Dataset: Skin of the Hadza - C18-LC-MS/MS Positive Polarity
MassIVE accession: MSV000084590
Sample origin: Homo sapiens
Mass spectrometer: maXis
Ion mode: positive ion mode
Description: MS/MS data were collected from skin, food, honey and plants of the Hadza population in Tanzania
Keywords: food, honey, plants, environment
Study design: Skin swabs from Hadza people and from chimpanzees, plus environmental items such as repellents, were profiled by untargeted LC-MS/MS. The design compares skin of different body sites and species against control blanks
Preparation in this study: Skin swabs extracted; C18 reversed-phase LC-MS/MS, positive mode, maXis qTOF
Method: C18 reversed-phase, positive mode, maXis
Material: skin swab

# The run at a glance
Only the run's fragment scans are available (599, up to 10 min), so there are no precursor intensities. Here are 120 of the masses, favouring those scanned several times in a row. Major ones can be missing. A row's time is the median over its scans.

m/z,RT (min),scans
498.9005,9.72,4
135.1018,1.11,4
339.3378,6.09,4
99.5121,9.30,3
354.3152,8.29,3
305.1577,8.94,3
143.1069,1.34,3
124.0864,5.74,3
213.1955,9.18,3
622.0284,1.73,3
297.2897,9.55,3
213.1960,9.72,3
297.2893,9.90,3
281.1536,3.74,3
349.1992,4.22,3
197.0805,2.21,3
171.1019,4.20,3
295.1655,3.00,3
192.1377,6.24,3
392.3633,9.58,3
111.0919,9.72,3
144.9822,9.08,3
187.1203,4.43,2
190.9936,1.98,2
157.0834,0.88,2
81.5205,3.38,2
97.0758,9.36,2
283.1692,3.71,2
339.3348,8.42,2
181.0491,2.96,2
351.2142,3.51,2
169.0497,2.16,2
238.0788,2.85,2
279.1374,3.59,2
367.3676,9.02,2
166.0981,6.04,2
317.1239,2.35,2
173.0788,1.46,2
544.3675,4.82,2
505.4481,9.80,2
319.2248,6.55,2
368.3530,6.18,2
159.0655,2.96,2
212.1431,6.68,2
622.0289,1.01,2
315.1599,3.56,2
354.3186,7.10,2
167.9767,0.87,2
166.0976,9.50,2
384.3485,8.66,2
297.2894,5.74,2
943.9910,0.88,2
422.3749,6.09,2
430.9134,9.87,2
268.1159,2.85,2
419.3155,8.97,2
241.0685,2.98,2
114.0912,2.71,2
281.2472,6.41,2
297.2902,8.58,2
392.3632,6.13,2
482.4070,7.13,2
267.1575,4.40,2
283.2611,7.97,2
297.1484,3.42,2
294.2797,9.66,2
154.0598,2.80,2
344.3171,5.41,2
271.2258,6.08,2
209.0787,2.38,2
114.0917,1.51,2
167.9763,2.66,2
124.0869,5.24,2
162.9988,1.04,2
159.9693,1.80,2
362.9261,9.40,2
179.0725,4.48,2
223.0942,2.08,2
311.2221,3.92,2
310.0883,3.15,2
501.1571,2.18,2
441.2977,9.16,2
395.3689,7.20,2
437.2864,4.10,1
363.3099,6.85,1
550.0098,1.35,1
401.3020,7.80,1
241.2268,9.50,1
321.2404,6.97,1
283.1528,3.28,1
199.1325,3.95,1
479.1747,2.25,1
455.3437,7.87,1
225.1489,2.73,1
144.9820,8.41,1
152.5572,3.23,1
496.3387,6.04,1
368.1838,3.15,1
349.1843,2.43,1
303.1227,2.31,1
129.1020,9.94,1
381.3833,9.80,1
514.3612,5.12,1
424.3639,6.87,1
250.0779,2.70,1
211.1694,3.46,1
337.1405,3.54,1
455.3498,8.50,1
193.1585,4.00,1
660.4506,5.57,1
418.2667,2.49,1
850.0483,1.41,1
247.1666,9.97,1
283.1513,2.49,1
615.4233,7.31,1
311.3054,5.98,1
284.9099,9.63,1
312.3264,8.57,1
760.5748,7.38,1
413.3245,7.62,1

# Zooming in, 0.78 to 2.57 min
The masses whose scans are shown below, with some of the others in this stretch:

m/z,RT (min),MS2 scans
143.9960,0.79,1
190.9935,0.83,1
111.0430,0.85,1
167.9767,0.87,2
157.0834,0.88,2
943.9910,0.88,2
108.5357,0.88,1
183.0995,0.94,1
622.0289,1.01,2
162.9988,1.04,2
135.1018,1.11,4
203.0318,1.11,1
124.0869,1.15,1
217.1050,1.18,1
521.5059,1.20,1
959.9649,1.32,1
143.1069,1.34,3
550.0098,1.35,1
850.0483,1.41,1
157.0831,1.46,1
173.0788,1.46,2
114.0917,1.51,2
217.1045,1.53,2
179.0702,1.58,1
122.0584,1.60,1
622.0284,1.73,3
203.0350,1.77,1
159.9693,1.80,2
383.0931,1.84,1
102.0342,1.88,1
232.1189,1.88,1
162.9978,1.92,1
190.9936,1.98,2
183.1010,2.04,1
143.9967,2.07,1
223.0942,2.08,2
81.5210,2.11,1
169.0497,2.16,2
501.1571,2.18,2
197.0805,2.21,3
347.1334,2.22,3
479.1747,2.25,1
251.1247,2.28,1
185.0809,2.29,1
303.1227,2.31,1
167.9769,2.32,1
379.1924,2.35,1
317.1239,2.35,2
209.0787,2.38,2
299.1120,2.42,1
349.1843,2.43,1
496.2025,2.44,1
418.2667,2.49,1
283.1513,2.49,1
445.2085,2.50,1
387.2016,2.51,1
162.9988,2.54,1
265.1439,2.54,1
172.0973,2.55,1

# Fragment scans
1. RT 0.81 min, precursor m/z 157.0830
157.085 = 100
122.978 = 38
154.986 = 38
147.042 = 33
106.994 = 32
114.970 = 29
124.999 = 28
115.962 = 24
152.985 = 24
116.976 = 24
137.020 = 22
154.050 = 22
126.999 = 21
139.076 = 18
Ion formula probably C6H14NaO3+. The call may need more than this one scan. Some main peaks are unassigned, so the spectrum may be mixed.

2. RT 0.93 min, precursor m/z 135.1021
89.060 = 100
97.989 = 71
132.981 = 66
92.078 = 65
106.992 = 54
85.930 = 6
Likely formula C6H14O3 ([M+H]+, ion C6H15O3+). Some main peaks are unassigned, so the spectrum may be mixed.

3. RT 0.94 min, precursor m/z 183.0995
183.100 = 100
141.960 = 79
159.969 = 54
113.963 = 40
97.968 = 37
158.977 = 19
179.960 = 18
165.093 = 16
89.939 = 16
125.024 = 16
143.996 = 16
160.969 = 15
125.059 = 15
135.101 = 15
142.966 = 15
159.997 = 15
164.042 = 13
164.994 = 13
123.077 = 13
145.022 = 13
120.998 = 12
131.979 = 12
Precursor loses C2H4O2 to 123.077. Small ions: 135.101 C6H15O3+.

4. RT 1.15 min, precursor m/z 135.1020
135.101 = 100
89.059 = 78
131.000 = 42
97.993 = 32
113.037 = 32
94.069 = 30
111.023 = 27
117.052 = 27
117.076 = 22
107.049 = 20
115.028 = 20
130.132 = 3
Likely formula C6H14O3 ([M+H]+, ion C6H15O3+).

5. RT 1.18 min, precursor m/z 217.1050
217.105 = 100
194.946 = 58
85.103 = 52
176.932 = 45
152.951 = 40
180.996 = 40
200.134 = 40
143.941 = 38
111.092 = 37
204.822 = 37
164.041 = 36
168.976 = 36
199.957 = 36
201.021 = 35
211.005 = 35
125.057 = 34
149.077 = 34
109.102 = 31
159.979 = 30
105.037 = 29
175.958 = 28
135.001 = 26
Small ions: 111.092 C6H11N2+.

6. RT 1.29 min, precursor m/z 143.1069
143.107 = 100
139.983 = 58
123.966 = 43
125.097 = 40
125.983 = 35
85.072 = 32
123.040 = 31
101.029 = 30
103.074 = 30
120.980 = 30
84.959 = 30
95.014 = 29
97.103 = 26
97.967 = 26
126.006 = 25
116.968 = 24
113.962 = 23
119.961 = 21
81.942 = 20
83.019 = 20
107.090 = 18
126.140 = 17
Ion formula C8H15O2+; adduct and structure open. Some main peaks are unassigned, so the spectrum may be mixed.

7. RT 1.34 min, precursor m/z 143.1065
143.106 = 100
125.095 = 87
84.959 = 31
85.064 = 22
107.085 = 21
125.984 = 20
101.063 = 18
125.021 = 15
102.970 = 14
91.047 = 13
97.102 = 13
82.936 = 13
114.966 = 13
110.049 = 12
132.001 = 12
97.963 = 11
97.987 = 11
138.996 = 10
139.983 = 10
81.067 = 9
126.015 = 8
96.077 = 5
Ion formula C8H15O2+; adduct and structure open.

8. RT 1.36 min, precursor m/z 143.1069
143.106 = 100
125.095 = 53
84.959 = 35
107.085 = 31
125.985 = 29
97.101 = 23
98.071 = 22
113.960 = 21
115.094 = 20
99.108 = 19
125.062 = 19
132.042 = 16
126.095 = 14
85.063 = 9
Likely formula C8H14O2 ([M+H]+, ion C8H15O2+).

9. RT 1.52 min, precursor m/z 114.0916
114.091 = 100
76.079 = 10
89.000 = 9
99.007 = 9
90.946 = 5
Ion formula probably C6H12NO+.

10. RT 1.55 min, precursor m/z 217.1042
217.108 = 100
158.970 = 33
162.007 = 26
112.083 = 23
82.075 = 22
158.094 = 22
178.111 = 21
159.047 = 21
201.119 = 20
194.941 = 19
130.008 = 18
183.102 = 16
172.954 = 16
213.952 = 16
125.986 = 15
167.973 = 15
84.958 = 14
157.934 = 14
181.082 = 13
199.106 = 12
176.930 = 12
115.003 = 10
Precursor loses 2 H2O to 181.082.

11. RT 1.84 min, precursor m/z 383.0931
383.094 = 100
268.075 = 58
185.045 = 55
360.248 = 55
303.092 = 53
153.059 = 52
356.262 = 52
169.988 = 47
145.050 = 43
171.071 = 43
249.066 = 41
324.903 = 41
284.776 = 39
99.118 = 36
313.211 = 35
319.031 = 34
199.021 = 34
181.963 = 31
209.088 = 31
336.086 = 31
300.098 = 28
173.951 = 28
Small ions: 99.118 C7H15+.

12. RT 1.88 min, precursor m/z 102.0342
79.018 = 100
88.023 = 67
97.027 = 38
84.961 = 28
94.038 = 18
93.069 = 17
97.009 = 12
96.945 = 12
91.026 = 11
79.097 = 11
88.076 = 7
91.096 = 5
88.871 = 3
Not annotated.

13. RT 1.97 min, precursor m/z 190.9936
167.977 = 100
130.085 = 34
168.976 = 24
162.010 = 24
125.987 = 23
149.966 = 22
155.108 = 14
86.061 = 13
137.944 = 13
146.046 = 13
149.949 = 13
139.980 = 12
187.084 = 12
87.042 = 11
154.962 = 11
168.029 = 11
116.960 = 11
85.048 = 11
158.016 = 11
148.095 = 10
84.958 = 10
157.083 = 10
Not annotated.

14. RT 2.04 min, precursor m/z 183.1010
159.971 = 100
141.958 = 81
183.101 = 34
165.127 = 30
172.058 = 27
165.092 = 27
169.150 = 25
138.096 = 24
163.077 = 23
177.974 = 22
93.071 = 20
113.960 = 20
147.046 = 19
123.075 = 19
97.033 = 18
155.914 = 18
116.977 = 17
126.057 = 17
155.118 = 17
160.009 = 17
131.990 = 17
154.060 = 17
Ion formula probably C10H15O3+. The call may need more than this one scan. Some main peaks are unassigned, so the spectrum may be mixed.

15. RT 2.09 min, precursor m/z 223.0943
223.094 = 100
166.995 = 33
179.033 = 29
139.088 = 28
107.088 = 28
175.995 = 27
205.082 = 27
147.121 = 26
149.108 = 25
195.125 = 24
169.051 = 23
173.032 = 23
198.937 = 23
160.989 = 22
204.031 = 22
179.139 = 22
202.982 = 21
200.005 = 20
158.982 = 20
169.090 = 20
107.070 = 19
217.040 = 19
Small ions: 107.070 C4H11O3+.

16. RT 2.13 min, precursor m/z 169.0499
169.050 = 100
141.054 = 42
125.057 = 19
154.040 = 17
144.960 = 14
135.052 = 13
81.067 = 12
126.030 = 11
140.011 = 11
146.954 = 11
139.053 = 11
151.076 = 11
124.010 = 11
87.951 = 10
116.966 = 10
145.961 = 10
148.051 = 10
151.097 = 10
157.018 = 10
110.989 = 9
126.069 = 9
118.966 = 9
Ion formula probably C8H9O4+.

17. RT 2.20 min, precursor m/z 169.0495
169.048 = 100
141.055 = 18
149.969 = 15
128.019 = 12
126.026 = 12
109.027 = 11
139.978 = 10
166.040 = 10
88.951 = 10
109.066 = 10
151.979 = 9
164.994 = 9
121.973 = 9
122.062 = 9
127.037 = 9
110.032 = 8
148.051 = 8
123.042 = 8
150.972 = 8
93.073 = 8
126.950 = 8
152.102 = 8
Precursor loses CO to 141.055. Small ions: 109.066 C7H9O+.

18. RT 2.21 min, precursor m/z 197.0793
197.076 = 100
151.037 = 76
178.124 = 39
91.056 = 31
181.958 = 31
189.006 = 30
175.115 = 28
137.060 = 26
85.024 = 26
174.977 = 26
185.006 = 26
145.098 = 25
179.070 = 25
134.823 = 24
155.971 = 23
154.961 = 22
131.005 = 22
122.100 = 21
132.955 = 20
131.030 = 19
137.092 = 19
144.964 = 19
Precursor loses H2O to 179.070, C2H6O to 151.037.

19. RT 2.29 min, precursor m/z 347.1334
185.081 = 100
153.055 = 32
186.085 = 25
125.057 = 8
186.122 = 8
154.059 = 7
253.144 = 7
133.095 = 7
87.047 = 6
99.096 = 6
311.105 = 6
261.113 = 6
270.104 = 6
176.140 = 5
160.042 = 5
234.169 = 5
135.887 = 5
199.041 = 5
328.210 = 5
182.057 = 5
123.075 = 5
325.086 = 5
Likely formula C15H22O9 ([M+H]+, ion C15H23O9+).
Peak assignments:
  153.055 C8H9O3+
  185.081 C9H13O4+
  199.041 C12H7O3+

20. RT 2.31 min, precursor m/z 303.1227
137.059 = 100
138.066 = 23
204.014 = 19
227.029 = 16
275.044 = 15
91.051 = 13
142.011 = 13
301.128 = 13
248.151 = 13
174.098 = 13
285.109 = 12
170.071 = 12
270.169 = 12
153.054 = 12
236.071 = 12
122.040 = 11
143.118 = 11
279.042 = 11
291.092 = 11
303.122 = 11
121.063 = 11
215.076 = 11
Ion formula probably C17H19O5+. Some main peaks are unassigned, so the spectrum may be mixed.

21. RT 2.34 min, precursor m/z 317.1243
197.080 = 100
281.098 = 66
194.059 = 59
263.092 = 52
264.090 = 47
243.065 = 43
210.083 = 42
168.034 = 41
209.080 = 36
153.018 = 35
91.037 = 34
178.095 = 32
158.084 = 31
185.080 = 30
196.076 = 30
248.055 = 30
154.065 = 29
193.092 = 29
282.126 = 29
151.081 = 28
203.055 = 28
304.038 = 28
Ion formula probably C14H21O8+. A better scan would help confirm this.

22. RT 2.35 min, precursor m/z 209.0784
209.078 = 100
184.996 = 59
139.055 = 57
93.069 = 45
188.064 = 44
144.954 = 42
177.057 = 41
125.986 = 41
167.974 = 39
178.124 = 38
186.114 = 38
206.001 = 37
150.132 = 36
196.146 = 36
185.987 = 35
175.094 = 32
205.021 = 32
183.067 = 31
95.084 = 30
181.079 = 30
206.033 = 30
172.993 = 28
Ion formula probably C9H14NaO4+. This ion alone may not settle the call. Some main peaks are unassigned, so the spectrum may be mixed.

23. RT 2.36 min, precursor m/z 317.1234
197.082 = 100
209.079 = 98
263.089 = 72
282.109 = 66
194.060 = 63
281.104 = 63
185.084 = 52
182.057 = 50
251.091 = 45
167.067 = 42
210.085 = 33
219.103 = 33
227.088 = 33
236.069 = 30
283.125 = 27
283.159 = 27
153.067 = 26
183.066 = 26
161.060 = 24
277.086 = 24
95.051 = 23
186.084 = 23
Ion formula probably C14H21O8+.

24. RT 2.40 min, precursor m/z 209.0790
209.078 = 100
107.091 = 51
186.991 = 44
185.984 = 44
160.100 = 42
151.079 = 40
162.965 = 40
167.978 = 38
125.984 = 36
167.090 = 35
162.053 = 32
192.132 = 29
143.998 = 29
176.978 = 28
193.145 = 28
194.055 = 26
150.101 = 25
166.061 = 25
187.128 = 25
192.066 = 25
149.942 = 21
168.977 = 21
Ion formula probably C9H14NaO4+. This ion alone may not settle the call. Some main peaks are unassigned, so the spectrum may be mixed.

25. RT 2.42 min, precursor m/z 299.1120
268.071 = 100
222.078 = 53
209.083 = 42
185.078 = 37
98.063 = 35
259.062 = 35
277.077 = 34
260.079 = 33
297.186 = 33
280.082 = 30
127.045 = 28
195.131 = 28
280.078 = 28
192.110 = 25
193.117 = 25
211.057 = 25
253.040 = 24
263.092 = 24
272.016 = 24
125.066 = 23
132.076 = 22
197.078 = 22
Precursor loses CH5N to 268.071, 2 H2O to 263.092.

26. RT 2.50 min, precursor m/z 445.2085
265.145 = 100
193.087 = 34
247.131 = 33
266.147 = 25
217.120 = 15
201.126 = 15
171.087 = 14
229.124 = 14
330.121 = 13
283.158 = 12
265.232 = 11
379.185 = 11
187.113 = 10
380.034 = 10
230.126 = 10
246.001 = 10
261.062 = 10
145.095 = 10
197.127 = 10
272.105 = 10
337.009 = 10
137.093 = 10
[M+H]+ of C21H32O10; a weak lead is dihydrophaseic acid 4-O-glucoside, CC(C=CC1(O)C2(C)COC1(C)CC(OC1OC(CO)C(O)C(O)C1O)C2)=CC(=O)O or something close to it.
Peak assignments:
  187.113 C13H15O+
  193.087 C11H13O3+
  201.126 C14H17O+
  229.124 C15H17O2+
  261.062 C10H13O8+
  265.145 C15H21O4+
Structure candidates for C21H32O10 [M+H]+, most likely first:
  0.43 dihydrophaseic acid 4-O-glucoside, CC(C=CC1(O)C2(C)COC1(C)CC(OC1OC(CO)C(O)C(O)C1O)C2)=CC(=O)O
  0.57 something else

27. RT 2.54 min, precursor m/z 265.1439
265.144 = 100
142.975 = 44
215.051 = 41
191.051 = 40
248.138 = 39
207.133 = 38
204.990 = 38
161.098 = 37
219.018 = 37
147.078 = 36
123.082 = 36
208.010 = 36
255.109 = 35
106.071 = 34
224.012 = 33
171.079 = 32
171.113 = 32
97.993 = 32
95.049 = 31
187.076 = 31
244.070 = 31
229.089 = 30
Ion formula probably C15H21O4+. Some main peaks are unassigned, so the spectrum may be mixed.

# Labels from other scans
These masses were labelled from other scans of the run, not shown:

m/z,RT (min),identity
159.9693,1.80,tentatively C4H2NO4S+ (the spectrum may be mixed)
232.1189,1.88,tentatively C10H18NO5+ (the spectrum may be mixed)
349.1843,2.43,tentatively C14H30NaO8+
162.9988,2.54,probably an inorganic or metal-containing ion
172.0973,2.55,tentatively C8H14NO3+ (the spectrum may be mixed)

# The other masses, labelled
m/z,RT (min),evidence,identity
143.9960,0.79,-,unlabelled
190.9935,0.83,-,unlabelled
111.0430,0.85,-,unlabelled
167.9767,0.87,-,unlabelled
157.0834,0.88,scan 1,tentatively C6H14NaO3+ (the spectrum may be mixed)
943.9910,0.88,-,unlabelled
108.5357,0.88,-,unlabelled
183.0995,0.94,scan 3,unlabelled
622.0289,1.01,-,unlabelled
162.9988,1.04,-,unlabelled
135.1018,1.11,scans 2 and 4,probably C6H14O3 [M+H]+ (the spectrum may be mixed)
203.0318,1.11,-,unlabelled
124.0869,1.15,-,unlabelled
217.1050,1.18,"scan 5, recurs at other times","unlabelled (perhaps background, or a peak's tail)"
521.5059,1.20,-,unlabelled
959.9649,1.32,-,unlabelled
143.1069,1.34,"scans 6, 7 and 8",probably C8H14O2 [M+H]+
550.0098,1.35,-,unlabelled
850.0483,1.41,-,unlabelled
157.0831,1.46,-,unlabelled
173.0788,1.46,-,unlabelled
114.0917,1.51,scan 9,tentatively C6H12NO+
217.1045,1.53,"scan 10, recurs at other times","unlabelled (perhaps background, or a peak's tail)"
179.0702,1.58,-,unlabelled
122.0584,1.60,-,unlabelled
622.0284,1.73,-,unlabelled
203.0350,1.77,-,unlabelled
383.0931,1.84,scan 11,unlabelled
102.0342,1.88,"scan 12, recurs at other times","unlabelled (perhaps background, or a peak's tail)"
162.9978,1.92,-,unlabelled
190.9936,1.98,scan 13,unlabelled
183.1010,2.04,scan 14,tentatively C10H15O3+ (the spectrum may be mixed)
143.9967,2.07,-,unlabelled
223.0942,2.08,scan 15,unlabelled
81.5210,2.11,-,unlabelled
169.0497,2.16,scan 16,tentatively C8H9O4+
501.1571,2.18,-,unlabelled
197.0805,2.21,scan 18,unlabelled
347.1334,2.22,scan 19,probably C15H22O9 [M+H]+
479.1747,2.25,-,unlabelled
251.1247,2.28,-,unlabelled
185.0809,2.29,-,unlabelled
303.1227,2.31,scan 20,tentatively C17H19O5+ (the spectrum may be mixed)
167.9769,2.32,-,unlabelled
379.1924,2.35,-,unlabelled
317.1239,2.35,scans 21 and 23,tentatively C14H21O8+
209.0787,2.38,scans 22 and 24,tentatively C9H14NaO4+ (the spectrum may be mixed)
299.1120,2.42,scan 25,unlabelled
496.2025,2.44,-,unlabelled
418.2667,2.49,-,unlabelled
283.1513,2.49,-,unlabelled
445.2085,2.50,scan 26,"tentatively dihydrophaseic acid 4-O-glucoside or an isomer, C21H32O10 [M+H]+"
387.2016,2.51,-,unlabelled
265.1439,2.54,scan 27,tentatively C15H21O4+ (the spectrum may be mixed)